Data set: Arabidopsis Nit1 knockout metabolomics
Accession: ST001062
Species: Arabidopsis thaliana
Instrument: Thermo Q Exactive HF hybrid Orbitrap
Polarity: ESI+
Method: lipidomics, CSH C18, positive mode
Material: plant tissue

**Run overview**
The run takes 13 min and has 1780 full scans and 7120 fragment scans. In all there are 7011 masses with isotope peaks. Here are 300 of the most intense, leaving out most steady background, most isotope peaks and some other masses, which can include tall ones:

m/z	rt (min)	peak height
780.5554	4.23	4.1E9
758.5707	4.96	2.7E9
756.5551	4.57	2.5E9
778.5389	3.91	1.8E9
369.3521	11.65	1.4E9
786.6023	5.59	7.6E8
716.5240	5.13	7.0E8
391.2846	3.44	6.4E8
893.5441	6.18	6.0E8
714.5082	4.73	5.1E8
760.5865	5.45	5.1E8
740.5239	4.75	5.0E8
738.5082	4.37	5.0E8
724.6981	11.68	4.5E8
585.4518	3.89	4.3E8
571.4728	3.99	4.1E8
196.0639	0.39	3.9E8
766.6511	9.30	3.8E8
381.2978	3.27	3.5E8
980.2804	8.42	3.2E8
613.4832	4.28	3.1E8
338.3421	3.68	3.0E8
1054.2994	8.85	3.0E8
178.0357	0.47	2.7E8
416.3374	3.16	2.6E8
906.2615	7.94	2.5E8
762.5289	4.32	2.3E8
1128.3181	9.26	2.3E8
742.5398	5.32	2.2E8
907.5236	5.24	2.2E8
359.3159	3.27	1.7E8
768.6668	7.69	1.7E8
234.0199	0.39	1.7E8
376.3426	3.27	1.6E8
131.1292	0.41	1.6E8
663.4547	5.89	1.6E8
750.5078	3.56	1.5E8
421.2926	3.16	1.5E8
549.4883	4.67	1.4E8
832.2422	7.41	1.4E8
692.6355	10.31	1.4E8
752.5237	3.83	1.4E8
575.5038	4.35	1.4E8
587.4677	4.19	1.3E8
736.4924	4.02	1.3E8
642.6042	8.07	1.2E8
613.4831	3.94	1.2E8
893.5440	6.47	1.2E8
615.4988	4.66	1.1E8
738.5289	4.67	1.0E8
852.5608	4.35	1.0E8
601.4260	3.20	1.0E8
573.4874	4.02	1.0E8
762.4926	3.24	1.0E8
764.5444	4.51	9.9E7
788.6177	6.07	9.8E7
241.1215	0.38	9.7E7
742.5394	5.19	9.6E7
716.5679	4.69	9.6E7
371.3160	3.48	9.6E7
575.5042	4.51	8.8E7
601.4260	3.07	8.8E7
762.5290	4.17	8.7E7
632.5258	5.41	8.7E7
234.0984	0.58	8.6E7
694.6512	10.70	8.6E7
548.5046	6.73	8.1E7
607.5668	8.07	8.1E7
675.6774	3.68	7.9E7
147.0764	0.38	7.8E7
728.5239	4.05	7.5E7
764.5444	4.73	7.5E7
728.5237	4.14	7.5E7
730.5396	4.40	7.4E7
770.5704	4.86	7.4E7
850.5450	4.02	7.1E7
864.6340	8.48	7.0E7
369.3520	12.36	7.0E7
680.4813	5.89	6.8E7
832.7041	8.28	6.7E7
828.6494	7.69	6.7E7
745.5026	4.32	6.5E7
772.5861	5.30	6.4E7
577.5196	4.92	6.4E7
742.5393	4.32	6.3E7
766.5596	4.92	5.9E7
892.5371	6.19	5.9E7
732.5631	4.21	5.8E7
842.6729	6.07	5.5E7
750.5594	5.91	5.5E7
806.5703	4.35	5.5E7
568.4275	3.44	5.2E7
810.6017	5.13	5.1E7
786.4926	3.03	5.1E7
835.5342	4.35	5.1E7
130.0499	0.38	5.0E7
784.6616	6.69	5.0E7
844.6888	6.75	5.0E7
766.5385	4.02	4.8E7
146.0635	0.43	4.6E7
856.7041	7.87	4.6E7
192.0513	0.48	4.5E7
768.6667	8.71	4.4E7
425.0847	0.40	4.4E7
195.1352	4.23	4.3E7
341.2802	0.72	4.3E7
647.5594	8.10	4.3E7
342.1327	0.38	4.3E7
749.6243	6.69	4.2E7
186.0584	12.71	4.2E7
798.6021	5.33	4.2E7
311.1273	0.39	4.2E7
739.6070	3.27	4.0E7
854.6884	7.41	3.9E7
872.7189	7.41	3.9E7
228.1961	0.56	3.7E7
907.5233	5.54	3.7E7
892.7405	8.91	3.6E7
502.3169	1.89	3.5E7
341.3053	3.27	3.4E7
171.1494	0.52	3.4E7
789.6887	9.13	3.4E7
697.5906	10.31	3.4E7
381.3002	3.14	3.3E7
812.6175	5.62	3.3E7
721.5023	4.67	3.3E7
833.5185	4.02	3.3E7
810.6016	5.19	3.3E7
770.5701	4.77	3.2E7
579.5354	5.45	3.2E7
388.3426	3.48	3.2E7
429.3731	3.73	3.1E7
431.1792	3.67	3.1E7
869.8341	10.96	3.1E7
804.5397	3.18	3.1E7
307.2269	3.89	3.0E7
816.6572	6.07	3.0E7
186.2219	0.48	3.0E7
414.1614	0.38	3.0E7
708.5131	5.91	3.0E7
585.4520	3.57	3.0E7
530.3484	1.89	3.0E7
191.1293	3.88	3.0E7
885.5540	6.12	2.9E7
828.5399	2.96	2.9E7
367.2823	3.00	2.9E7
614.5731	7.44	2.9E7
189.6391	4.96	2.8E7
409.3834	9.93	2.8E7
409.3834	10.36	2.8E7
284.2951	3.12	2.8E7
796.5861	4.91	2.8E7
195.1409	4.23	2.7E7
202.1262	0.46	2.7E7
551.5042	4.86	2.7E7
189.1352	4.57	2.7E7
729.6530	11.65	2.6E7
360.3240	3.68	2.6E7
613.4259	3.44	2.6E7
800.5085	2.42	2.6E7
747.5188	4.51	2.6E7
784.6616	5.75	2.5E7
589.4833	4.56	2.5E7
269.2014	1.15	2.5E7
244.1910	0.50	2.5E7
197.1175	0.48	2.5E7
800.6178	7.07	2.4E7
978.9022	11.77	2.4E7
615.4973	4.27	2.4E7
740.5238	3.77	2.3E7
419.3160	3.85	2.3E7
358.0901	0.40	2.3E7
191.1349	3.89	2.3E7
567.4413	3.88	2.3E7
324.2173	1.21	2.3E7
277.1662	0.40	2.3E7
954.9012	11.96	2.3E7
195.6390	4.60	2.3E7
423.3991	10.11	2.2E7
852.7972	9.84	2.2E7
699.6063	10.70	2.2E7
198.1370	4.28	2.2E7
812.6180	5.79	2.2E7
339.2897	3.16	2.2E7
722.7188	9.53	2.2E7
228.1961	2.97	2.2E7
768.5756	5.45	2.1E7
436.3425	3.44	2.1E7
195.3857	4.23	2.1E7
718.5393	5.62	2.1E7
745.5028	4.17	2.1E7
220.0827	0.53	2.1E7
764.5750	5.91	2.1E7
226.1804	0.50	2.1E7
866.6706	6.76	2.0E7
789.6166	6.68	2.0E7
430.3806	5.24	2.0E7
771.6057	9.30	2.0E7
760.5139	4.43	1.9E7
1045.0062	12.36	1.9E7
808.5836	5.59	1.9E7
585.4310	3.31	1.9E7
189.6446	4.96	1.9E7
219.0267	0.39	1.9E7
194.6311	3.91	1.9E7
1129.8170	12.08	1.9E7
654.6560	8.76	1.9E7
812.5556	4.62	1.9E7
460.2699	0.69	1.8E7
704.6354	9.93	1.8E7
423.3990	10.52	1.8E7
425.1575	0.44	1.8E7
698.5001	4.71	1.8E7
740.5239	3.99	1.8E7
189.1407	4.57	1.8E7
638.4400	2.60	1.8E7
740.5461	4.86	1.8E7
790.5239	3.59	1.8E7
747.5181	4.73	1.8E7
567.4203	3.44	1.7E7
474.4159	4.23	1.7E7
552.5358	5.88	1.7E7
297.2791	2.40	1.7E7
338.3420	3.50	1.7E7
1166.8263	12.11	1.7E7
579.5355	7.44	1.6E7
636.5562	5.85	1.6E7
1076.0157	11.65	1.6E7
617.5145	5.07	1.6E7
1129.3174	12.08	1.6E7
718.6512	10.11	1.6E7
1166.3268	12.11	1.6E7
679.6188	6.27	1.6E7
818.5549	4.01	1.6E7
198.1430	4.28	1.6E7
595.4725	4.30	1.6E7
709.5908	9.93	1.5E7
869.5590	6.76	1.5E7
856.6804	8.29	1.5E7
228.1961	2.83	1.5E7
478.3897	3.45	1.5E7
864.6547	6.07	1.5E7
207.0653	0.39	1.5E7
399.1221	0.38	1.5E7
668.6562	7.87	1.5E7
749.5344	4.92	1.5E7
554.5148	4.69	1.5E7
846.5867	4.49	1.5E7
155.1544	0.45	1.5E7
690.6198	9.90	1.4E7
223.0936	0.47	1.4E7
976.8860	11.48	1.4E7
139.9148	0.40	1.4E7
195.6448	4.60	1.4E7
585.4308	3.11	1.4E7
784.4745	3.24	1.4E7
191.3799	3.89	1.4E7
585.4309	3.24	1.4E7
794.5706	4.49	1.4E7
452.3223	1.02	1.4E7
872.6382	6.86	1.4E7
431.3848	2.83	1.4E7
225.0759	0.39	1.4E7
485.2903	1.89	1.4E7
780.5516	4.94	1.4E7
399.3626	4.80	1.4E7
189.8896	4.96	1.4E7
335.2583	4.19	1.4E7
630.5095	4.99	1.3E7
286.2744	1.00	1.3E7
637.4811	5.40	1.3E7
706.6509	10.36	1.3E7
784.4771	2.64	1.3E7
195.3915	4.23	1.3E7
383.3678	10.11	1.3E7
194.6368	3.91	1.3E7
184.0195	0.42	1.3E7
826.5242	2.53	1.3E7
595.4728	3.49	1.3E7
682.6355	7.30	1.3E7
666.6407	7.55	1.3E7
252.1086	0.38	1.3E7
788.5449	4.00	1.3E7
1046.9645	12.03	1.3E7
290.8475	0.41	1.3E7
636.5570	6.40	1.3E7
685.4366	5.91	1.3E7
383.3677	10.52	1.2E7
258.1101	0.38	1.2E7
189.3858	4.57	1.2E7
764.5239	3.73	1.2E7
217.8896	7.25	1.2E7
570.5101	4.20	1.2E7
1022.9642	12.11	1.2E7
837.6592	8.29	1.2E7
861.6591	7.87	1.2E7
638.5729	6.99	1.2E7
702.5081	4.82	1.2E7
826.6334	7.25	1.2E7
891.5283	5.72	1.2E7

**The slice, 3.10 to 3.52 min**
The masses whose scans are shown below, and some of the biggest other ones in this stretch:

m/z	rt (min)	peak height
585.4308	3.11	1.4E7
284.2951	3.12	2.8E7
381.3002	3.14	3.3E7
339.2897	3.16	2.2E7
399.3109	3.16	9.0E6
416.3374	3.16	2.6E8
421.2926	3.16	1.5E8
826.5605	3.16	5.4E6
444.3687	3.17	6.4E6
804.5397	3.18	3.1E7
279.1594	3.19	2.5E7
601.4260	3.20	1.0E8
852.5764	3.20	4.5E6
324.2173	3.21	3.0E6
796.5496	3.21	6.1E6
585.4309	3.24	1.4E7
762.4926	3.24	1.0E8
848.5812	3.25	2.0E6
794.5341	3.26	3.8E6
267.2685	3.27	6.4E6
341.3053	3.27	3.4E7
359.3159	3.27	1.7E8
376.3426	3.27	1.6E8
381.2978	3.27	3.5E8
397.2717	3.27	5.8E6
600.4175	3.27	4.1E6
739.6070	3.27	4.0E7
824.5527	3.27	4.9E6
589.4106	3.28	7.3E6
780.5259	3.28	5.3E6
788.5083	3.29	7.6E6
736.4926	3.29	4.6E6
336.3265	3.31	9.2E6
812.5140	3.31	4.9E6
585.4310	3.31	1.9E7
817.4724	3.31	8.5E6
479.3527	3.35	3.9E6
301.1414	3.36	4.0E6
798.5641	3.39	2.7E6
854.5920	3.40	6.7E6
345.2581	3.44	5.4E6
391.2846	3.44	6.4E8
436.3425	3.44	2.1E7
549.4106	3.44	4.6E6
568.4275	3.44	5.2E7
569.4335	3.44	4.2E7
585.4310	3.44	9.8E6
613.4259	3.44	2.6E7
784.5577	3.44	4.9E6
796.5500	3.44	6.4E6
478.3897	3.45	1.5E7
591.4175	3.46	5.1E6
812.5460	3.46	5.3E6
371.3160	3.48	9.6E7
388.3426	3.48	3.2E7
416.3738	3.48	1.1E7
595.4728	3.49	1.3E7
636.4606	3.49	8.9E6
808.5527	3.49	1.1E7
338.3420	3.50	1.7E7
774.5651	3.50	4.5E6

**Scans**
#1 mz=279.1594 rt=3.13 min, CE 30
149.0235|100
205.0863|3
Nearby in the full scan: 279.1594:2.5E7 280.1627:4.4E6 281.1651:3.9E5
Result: [M+H]+ of C16H22O4; a weak lead is Dibutyl phthalate, CCCCOC(=O)c1ccccc1C(=O)OCCCC or something close to it.
Peaks:
- m/z 149.0235 C8H5O3+
Possible structures for C16H22O4 [M+H]+ (probability):
- 0.48 Dibutyl phthalate, CCCCOC(=O)c1ccccc1C(=O)OCCCC
- 0.07 Diisobutyl phthalate, CC(C)COC(=O)c1ccccc1C(=O)OCC(C)C
- 0.06 Octyl hydrogen phthalate, CCCCCCCCOC(=O)c1ccccc1C(=O)O
- 0.03 Butyl isobutyl phthalate, CCCCOC(=O)c1ccccc1C(=O)OCC(C)C
- 0.36 not listed

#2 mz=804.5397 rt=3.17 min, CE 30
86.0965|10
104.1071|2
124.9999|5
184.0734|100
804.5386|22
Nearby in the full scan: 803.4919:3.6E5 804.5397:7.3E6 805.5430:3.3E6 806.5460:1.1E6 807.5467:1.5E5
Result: [M+H]+ of C42H78NO11P; a weak lead is CCCCCCCCCCCCCC(=O)OCC(COP(=O)([O-])OCC[N+](C)(C)C)OC(=O)CCCC=CCC1C(O)CC(O)C1C=CC(O)CCCCC or something close to it. Another ion of the same compound would help confirm this.
Peaks:
- m/z 86.0965 C5H12N+
- m/z 124.9999 C2H6O4P+
- m/z 184.0734 C5H15NO4P+
- m/z 804.5386 C42H79NO11P+ precursor

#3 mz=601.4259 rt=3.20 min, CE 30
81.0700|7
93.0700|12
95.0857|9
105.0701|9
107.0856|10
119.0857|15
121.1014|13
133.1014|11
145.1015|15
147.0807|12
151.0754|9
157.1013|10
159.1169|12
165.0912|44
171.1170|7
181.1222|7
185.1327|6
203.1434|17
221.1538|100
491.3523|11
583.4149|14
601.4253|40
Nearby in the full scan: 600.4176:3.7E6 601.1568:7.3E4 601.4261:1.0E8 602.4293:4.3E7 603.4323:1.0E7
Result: Composition C40H57O4+; not identified further. Class: Prenol lipids.
Peaks:
- m/z 81.0700 C6H9+
- m/z 93.0700 C7H9+
- m/z 95.0857 C7H11+
- m/z 105.0701 C8H9+
- m/z 107.0856 C8H11+
- m/z 119.0857 C9H11+
- m/z 121.1014 C9H13+
- m/z 133.1014 C10H13+
- m/z 145.1015 C11H13+
- m/z 147.0807 C10H11O+
- m/z 151.0754 C9H11O2+
- m/z 157.1013 C12H13+
- m/z 159.1169 C12H15+
- m/z 165.0912 C10H13O2+
- m/z 171.1170 C13H15+
- m/z 181.1222 C11H17O2+
- m/z 185.1327 C14H17+
- m/z 203.1434 C14H19O+
- m/z 221.1538 C14H21O2+
- m/z 491.3523 C33H47O3+
- m/z 583.4149 C40H55O3+
- m/z 601.4253 C40H57O4+ precursor

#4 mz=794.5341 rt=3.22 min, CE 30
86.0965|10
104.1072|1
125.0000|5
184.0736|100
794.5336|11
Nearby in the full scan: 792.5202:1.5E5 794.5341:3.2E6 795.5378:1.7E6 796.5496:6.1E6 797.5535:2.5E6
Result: Likely the lipid PC 36:6;O (C44H76NO9P, [M+H]+).
Peaks:
- m/z 86.0965 C5H12N+
- m/z 125.0000 C2H6O4P+
- m/z 184.0736 C5H15NO4P+
- m/z 794.5336 C44H77NO9P+ precursor

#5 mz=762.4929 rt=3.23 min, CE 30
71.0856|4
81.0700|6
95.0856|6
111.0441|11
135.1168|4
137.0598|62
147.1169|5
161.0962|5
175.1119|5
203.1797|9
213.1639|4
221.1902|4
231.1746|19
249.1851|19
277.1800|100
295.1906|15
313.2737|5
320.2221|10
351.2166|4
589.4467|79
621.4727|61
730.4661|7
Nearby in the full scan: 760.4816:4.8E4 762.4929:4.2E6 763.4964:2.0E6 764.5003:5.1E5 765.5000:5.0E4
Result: [M+H]+ of C39H72NO11P; a weak lead is CCCCCCCCCCCCCC(=O)OCC(COP(=O)(O)OCCN)OC(=O)CCCC=CCC1C(O)CC(O)C1C=CC(O)CCCCC or something close to it. Class: Glycerophospholipids. Another ion of the same compound would help confirm this.
Peaks:
- m/z 81.0700 C6H9+
- m/z 95.0856 C7H11+
- m/z 111.0441 C6H7O2+
- m/z 135.1168 C10H15+
- m/z 137.0598 C8H9O2+
- m/z 147.1169 C11H15+
- m/z 161.0962 C11H13O+
- m/z 175.1119 C12H15O+
- m/z 203.1797 C15H23+
- m/z 231.1746 C16H23O+
- m/z 249.1851 C16H25O2+
- m/z 277.1800 C17H25O3+
- m/z 295.1906 C17H27O4+
- m/z 313.2737 C19H37O3+
- m/z 320.2221 C19H30NO3+
- m/z 589.4467 C36H61O6+
- m/z 621.4727 C37H65O7+
- m/z 730.4661 C38H69NO10P+

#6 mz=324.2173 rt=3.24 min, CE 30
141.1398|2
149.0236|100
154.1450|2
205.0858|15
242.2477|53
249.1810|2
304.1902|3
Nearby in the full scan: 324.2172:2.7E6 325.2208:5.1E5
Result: [M+NH4]+ of C18H26O4; probably Dipentyl phthalate, CCCCCOC(=O)c1ccccc1C(=O)OCCCCC or a near isomer. Class: Benzene and substituted derivatives.
Peaks:
- m/z 149.0236 C8H5O3+

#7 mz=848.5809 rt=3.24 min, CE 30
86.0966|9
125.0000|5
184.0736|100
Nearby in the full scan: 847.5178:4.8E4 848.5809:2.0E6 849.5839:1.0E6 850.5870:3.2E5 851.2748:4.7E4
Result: Likely formula C48H82NO9P ([M+H]+, ion C48H83NO9P+).
Peaks:
- m/z 86.0966 C5H12N+
- m/z 125.0000 C2H6O4P+
- m/z 184.0736 C5H15NO4P+

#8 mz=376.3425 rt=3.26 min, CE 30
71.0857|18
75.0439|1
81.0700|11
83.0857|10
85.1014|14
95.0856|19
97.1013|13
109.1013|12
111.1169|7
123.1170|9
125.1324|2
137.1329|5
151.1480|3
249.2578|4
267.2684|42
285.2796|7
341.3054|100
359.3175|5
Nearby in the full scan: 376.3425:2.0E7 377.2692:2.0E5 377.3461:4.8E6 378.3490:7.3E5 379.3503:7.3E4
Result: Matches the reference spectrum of MG 18:0: C21H42O4, ion [M+NH4]+. Belongs to monoacylglycerol.
Peaks:
- m/z 71.0857 C5H11+
- m/z 75.0439 C3H7O2+
- m/z 81.0700 C6H9+
- m/z 83.0857 C6H11+
- m/z 85.1014 C6H13+
- m/z 95.0856 C7H11+
- m/z 97.1013 C7H13+
- m/z 109.1013 C8H13+
- m/z 111.1169 C8H15+
- m/z 123.1170 C9H15+
- m/z 125.1324 C9H17+
- m/z 137.1329 C10H17+
- m/z 151.1480 C11H19+
- m/z 249.2578 C18H33+
- m/z 267.2684 C18H35O+
- m/z 285.2796 C18H37O2+
- m/z 341.3054 C21H41O3+

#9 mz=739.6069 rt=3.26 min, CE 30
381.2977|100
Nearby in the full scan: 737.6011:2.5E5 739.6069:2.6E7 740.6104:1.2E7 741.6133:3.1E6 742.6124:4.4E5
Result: Elutes with scan 8, and the two masses fit one molecule, C21H42O4, as [M+NH4]+ there and [2M+Na]+ here. A weak lead: MG 18:0, C21H42O4, [2M+Na]+. Another ion of the same compound would help confirm this.
Peaks:
- m/z 381.2977 C21H42NaO4+

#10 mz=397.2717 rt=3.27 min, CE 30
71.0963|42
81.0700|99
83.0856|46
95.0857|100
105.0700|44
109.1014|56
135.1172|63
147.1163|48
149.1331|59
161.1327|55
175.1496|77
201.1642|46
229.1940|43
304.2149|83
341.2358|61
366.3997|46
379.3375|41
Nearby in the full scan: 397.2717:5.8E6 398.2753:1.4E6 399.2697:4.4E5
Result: Comes out with scan 8, and together they fit one molecule, C21H42O4, as [M+NH4]+ there and [M+K]+ here. Likely the lipid MG 18:0 (C21H42O4, [M+K]+). Another ion of the same compound would help confirm this.
Peaks:
- m/z 81.0700 C6H9+
- m/z 83.0856 C6H11+
- m/z 95.0857 C7H11+
- m/z 105.0700 C8H9+
- m/z 109.1014 C8H13+
- m/z 135.1172 C10H15+
- m/z 147.1163 C11H15+
- m/z 149.1331 C11H17+
- m/z 161.1327 C12H17+
- m/z 201.1642 C15H21+

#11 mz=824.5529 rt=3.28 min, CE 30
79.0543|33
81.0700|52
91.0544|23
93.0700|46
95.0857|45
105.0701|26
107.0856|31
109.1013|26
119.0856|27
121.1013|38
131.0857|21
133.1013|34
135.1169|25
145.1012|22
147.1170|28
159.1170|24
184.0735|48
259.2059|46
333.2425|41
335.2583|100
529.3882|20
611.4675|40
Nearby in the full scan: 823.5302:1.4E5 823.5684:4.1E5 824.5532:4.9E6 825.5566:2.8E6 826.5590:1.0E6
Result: Fragments with one fitting formula: 159.1170 C12H15+, 147.1170 C11H15+, 145.1012 C11H13+, 135.1169 C10H15+, 133.1013 C10H13+, 131.0857 C10H11+, 121.1013 C9H13+, 119.0856 C9H11+, 109.1013 C8H13+, 107.0856 C8H11+, 105.0701 C8H9+, 95.0857 C7H11+, 93.0700 C7H9+, 91.0544 C7H7+, 81.0700 C6H9+, 79.0543 C6H7+. Possible markers: 91.0544 (benzyl or tropylium).

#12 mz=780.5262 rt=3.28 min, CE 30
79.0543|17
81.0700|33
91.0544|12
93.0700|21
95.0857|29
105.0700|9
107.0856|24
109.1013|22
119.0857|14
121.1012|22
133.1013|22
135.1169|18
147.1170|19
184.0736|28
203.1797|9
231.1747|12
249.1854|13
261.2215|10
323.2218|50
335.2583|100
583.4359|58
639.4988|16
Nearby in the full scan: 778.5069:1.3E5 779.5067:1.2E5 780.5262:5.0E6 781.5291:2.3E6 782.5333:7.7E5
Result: Best ion formula, uncertain: C43H74NO11+.
Peaks:
- m/z 79.0543 C6H7+
- m/z 81.0700 C6H9+
- m/z 91.0544 C7H7+
- m/z 93.0700 C7H9+
- m/z 95.0857 C7H11+
- m/z 105.0700 C8H9+
- m/z 107.0856 C8H11+
- m/z 109.1013 C8H13+
- m/z 119.0857 C9H11+
- m/z 121.1012 C9H13+
- m/z 133.1013 C10H13+
- m/z 135.1169 C10H15+
- m/z 147.1170 C11H15+
- m/z 203.1797 C15H23+
- m/z 231.1747 C16H23O+
- m/z 249.1854 C16H25O2+
- m/z 261.2215 C18H29O+
- m/z 323.2218 C19H31O4+
- m/z 335.2583 C21H35O3+
- m/z 583.4359 C37H59O5+
- m/z 639.4988 C41H67O5+

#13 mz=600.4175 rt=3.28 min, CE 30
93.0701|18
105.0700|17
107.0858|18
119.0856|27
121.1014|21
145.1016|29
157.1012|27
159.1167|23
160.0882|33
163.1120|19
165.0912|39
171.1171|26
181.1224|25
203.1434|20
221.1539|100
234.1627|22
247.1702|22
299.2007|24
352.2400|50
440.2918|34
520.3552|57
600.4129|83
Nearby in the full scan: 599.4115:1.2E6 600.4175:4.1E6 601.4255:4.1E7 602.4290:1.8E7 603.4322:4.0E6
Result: Fragments with one fitting formula: 171.1171 C13H15+, 165.0912 C10H13O2+, 163.1120 C11H15O+, 159.1167 C12H15+, 157.1012 C12H13+, 145.1016 C11H13+, 121.1014 C9H13+, 119.0856 C9H11+, 107.0858 C8H11+, 105.0700 C8H9+, 93.0701 C7H9+.

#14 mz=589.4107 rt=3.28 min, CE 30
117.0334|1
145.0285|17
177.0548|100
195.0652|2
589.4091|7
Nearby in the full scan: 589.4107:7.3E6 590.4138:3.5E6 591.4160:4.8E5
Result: Best ion formula, uncertain: C35H57O7+.
Peaks:
- m/z 145.0285 C9H5O2+
- m/z 177.0548 C10H9O3+
- m/z 589.4091 C35H57O7+ precursor

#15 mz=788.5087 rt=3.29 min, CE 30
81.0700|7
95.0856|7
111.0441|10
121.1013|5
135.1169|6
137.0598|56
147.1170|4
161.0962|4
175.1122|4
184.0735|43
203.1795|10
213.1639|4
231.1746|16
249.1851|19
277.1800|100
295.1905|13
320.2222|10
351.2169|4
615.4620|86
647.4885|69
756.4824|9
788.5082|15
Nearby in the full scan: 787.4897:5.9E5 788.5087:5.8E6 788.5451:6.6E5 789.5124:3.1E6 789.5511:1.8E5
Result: Best ion formula, uncertain: C41H75NO11P+.
Peaks:
- m/z 81.0700 C6H9+
- m/z 95.0856 C7H11+
- m/z 111.0441 C6H7O2+
- m/z 121.1013 C9H13+
- m/z 135.1169 C10H15+
- m/z 137.0598 C8H9O2+
- m/z 147.1170 C11H15+
- m/z 161.0962 C11H13O+
- m/z 184.0735 C5H15NO4P+
- m/z 203.1795 C15H23+
- m/z 213.1639 C16H21+
- m/z 231.1746 C16H23O+
- m/z 249.1851 C16H25O2+
- m/z 277.1800 C17H25O3+
- m/z 295.1905 C17H27O4+
- m/z 320.2222 C19H30NO3+
- m/z 351.2169 C20H31O5+
- m/z 647.4885 C39H67O7+
- m/z 756.4824 C40H71NO10P+
- m/z 788.5082 C41H75NO11P+ precursor

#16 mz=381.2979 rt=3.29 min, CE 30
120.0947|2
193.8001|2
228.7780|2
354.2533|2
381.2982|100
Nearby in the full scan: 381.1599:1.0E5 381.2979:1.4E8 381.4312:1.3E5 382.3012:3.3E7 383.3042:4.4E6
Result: Elutes with scan 8, and the two masses fit one molecule, C21H42O4, as [M+NH4]+ there and [M+Na]+ here. The ion is then C21H42NaO4+.

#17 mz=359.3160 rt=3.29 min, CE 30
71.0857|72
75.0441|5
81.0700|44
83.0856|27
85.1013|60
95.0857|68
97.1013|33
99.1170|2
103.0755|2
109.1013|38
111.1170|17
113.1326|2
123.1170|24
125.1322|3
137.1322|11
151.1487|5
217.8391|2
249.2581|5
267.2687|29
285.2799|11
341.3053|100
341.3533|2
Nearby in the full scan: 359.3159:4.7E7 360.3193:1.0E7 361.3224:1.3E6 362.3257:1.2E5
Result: Appears at about the same time as scan 8, and the two masses fit one molecule, C21H42O4, as [M+NH4]+ there and [M+H]+ here. Tentative: MG 18:0 (C21H42O4, [M+H]+). Belongs to monoacylglycerol.
Peaks:
- m/z 71.0857 C5H11+
- m/z 75.0441 C3H7O2+
- m/z 81.0700 C6H9+
- m/z 83.0856 C6H11+
- m/z 85.1013 C6H13+
- m/z 95.0857 C7H11+
- m/z 97.1013 C7H13+
- m/z 99.1170 C7H15+
- m/z 103.0755 C5H11O2+
- m/z 109.1013 C8H13+
- m/z 111.1170 C8H15+
- m/z 123.1170 C9H15+
- m/z 125.1322 C9H17+
- m/z 137.1322 C10H17+
- m/z 151.1487 C11H19+
- m/z 249.2581 C18H33+
- m/z 267.2687 C18H35O+
- m/z 285.2799 C18H37O2+
- m/z 341.3053 C21H41O3+

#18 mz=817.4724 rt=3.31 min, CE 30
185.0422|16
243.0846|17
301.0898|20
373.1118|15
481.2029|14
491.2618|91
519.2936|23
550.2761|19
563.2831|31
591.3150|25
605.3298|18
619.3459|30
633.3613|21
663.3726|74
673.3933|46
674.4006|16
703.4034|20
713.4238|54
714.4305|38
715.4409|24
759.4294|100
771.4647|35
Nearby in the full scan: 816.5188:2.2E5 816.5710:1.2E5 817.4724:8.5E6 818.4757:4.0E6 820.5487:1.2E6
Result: No confident match or formula.

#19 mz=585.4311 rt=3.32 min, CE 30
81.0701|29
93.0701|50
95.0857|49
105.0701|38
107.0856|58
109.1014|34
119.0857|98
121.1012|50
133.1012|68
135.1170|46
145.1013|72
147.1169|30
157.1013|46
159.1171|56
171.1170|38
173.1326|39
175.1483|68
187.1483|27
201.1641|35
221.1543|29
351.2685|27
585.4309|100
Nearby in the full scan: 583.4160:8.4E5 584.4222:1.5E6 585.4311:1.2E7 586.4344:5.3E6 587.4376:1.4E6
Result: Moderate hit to Antheraxanthin, CC(C=CC=C(C)C=CC1=C(C)CC(O)CC1(C)C)=CC=CC=C(C)C=CC=C(C)C=CC12OC1(C)CC(O)CC2(C)C; C40H56O3 as [M+H]+. The formula is firmer than the structure.
Peaks:
- m/z 93.0701 C7H9+
- m/z 95.0857 C7H11+
- m/z 105.0701 C8H9+
- m/z 107.0856 C8H11+
- m/z 109.1014 C8H13+
- m/z 119.0857 C9H11+
- m/z 121.1012 C9H13+
- m/z 133.1012 C10H13+
- m/z 135.1170 C10H15+
- m/z 145.1013 C11H13+
- m/z 147.1169 C11H15+
- m/z 157.1013 C12H13+
- m/z 159.1171 C12H15+
- m/z 171.1170 C13H15+
- m/z 173.1326 C13H17+
- m/z 175.1483 C13H19+
- m/z 187.1483 C14H19+
- m/z 201.1641 C15H21+
- m/z 221.1543 C14H21O2+
- m/z 585.4309 C40H57O3+ precursor

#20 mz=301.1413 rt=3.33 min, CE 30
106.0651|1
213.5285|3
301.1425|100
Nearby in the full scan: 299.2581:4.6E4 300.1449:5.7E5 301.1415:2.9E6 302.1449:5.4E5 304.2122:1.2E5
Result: Composition C16H22NaO4+; not identified further. Another ion of the same compound would help confirm this.

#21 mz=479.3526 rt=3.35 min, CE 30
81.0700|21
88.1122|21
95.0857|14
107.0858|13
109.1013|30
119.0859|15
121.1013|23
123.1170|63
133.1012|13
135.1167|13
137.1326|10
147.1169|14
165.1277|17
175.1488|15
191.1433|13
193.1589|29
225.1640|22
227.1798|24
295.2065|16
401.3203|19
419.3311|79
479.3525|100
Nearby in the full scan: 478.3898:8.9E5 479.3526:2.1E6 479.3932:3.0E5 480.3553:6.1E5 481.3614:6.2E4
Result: Composition C32H47O3+; not identified further.
Peaks:
- m/z 81.0700 C6H9+
- m/z 95.0857 C7H11+
- m/z 107.0858 C8H11+
- m/z 109.1013 C8H13+
- m/z 119.0859 C9H11+
- m/z 121.1013 C9H13+
- m/z 123.1170 C9H15+
- m/z 133.1012 C10H13+
- m/z 135.1167 C10H15+
- m/z 137.1326 C10H17+
- m/z 147.1169 C11H15+
- m/z 165.1277 C11H17O+
- m/z 175.1488 C13H19+
- m/z 191.1433 C13H19O+
- m/z 193.1589 C13H21O+
- m/z 225.1640 C17H21+
- m/z 227.1798 C17H23+
- m/z 295.2065 C21H27O+
- m/z 401.3203 C30H41+
- m/z 419.3311 C30H43O+
- m/z 479.3525 C32H47O3+ precursor

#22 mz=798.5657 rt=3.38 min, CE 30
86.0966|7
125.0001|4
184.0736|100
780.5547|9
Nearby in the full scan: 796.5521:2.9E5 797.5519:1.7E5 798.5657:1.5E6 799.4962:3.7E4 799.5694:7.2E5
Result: [M+H]+ of PC 36:4;O, C44H80NO9P.
Peaks:
- m/z 86.0966 C5H12N+
- m/z 125.0001 C2H6O4P+
- m/z 184.0736 C5H15NO4P+
- m/z 780.5547 C44H79NO8P+

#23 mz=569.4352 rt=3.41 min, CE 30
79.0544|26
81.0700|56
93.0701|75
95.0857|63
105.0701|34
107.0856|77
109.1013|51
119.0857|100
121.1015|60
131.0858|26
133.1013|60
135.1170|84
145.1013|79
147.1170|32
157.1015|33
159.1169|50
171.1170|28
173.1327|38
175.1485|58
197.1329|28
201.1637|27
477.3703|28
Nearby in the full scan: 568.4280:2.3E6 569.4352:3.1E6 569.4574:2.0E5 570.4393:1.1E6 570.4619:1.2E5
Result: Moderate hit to Zeaxanthin, CC(C=CC=C(C)C=CC1=C(C)CC(O)CC1(C)C)=CC=CC=C(C)C=CC=C(C)C=CC1=C(C)CC(O)CC1(C)C; C40H56O2 as [M+H]+. The formula is firmer than the structure. Class: Lipids and lipid-like molecules > Prenol lipids.
Peaks:
- m/z 93.0701 C7H9+
- m/z 95.0857 C7H11+
- m/z 105.0701 C8H9+
- m/z 107.0856 C8H11+
- m/z 109.1013 C8H13+
- m/z 119.0857 C9H11+
- m/z 121.1015 C9H13+
- m/z 131.0858 C10H11+
- m/z 133.1013 C10H13+
- m/z 135.1170 C10H15+
- m/z 145.1013 C11H13+
- m/z 147.1170 C11H15+
- m/z 157.1015 C12H13+
- m/z 159.1169 C12H15+
- m/z 171.1170 C13H15+
- m/z 173.1327 C13H17+
- m/z 175.1485 C13H19+
- m/z 197.1329 C15H17+
- m/z 201.1637 C15H21+

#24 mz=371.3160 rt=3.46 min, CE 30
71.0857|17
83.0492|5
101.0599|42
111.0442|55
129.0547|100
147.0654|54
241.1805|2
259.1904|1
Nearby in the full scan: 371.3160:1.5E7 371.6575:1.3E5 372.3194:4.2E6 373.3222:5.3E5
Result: Level 2: Di(2-ethylhexyl) adipate | C22H42O4 | [M+H]+ | CCCCC(CC)COC(=O)CCCCC(=O)OCC(CC)CCCC Stereochemistry is not determined. (Lipids and lipid-like molecules / Fatty Acyls).
Peaks:
- m/z 71.0857 C5H11+
- m/z 83.0492 C5H7O+
- m/z 101.0599 C5H9O2+
- m/z 111.0442 C6H7O2+
- m/z 129.0547 C6H9O3+
- m/z 147.0654 C6H11O4+
- m/z 241.1805 C14H25O3+
- m/z 259.1904 C14H27O4+

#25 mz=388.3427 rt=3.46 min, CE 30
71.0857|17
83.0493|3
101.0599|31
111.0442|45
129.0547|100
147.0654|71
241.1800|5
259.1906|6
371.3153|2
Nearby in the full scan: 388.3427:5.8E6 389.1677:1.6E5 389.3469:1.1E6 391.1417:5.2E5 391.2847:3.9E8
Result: Comes out with scan 24, and the two masses fit one molecule, C22H42O4, as [M+H]+ there and [M+NH4]+ here. [M+NH4]+ of C22H42O4: Di(2-ethylhexyl) adipate, CCCCC(CC)COC(=O)CCCCC(=O)OCC(CC)CCCC. Class: Fatty Acyls.
Peaks:
- m/z 71.0857 C5H11+
- m/z 101.0599 C5H9O2+
- m/z 111.0442 C6H7O2+
- m/z 129.0547 C6H9O3+
- m/z 147.0654 C6H11O4+
- m/z 259.1906 C14H27O4+
Possible structures for C22H42O4 [M+NH4]+ (probability):
- 0.93 Di(2-ethylhexyl) adipate, CCCCC(CC)COC(=O)CCCCC(=O)OCC(CC)CCCC
- 0.07 not listed

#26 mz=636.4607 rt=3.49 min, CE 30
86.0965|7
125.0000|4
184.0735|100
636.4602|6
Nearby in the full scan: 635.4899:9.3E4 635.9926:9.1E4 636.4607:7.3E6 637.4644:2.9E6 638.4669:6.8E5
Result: [M+H]+ of PC 25:0, C33H66NO8P.
Peaks:
- m/z 86.0965 C5H12N+
- m/z 184.0735 C5H15NO4P+
- m/z 636.4602 C33H67NO8P+ precursor

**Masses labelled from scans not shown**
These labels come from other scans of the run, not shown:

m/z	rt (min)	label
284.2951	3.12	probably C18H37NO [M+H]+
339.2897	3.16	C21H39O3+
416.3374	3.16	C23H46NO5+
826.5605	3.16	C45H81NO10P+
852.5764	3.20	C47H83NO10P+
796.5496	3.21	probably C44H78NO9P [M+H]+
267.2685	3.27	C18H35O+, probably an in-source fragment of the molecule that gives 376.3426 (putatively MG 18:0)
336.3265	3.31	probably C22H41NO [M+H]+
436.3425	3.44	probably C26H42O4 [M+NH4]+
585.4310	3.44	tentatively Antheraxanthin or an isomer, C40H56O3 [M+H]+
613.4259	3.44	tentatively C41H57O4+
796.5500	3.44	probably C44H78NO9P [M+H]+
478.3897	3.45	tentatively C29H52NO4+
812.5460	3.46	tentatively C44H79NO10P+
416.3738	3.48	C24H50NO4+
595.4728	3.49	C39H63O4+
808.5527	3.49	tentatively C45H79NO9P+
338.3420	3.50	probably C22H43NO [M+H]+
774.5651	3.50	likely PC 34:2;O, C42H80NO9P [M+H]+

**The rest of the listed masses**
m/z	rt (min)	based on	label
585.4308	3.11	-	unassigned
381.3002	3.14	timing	probably [M+H-H2O]+ of the molecule that gives 416.3374 (C23H42O5)
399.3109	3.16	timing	probably [M+H]+ of the molecule that gives 416.3374 (C23H42O5)
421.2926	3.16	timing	probably [M+Na]+ of the molecule that gives 416.3374 (C23H42O5)
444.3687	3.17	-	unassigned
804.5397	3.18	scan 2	tentatively CCCCCCCCCCCCCC(=O)OCC(COP(=O)([O-])OCC[N+](C)(C)C)OC(=O)CCCC=CCC1C(O)CC(O)C1C=CC(O)CCCCC or an isomer, C42H78NO11P [M+H]+
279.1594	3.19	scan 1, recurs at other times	tentatively Dibutyl phthalate or an isomer, C16H22O4 [M+H]+, usually a lab contaminant (perhaps background, or a peak's tail)
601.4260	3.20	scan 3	C40H57O4+
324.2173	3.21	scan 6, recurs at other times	likely Dipentyl phthalate or an isomer, C18H26O4 [M+NH4]+, usually a lab contaminant (perhaps background, or a peak's tail)
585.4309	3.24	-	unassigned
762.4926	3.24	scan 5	tentatively CCCCCCCCCCCCCC(=O)OCC(COP(=O)(O)OCCN)OC(=O)CCCC=CCC1C(O)CC(O)C1C=CC(O)CCCCC or an isomer, C39H72NO11P [M+H]+
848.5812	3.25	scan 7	probably C48H82NO9P [M+H]+
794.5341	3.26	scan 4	likely PC 36:6;O, C44H76NO9P [M+H]+
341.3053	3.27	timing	probably [M+H-H2O]+ of the molecule that gives 376.3426 (putatively MG 18:0)
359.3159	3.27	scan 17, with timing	probably [M+H]+ of the molecule that gives 376.3426 (putatively MG 18:0)
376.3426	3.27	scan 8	putatively MG 18:0, C21H42O4 [M+NH4]+
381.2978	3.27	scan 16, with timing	probably [M+Na]+ of the molecule that gives 376.3426 (putatively MG 18:0)
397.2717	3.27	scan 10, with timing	probably [M+K]+ of the molecule that gives 376.3426 (putatively MG 18:0)
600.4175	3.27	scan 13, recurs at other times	unassigned (perhaps background, or a peak's tail)
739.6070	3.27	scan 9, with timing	probably [2M+Na]+ of the molecule that gives 376.3426 (putatively MG 18:0)
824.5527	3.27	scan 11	unassigned
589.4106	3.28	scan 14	tentatively C35H57O7+
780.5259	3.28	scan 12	tentatively C43H74NO11+
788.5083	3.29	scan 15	tentatively C41H75NO11P+
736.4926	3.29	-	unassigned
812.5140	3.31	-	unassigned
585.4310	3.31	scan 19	tentatively Antheraxanthin or an isomer, C40H56O3 [M+H]+
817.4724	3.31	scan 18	unassigned
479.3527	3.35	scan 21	C32H47O3+
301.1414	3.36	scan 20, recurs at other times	probably C16H22NaO4+ (perhaps background, or a peak's tail)
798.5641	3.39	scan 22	PC 36:4;O, C44H80NO9P [M+H]+
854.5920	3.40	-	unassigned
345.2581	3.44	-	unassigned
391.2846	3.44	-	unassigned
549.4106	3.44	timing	probably [M+H-2H2O]+ of the molecule that gives 585.4310 (tentatively Antheraxanthin or an isomer)
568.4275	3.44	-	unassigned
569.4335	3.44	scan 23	tentatively Zeaxanthin or an isomer, C40H56O2 [M+H]+
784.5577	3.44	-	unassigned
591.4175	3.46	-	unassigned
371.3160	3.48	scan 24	putatively Di(2-ethylhexyl) adipate, C22H42O4 [M+H]+, usually a lab contaminant
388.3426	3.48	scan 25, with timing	probably [M+NH4]+ of the molecule that gives 371.3160 (putatively Di(2-ethylhexyl) adipate), usually a lab contaminant
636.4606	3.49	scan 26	PC 25:0, C33H66NO8P [M+H]+

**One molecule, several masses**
- At 3.16 min, 4 masses probably come from one molecule, C23H42O5: 416.3374 [M+NH4]+, 399.3109 [M+H]+, 421.2926 [M+Na]+ and 381.3002 [M+H-H2O]+.
- At 3.27 min, 7 masses probably come from one molecule, putatively MG 18:0 (C21H42O4): 376.3426 [M+NH4]+, 359.3159 [M+H]+, 381.2978 [M+Na]+, 397.2717 [M+K]+, 341.3053 [M+H-H2O]+, 739.6070 [2M+Na]+ and 267.2685 fragment.
- At 3.44 min, 2 masses probably come from one molecule, tentatively Antheraxanthin or an isomer (C40H56O3): 585.4310 [M+H]+ and 549.4106 [M+H-2H2O]+.
- At 3.48 min, 2 masses probably come from one molecule, putatively Di(2-ethylhexyl) adipate (C22H42O4), usually a lab contaminant: 371.3160 [M+H]+ and 388.3426 [M+NH4]+.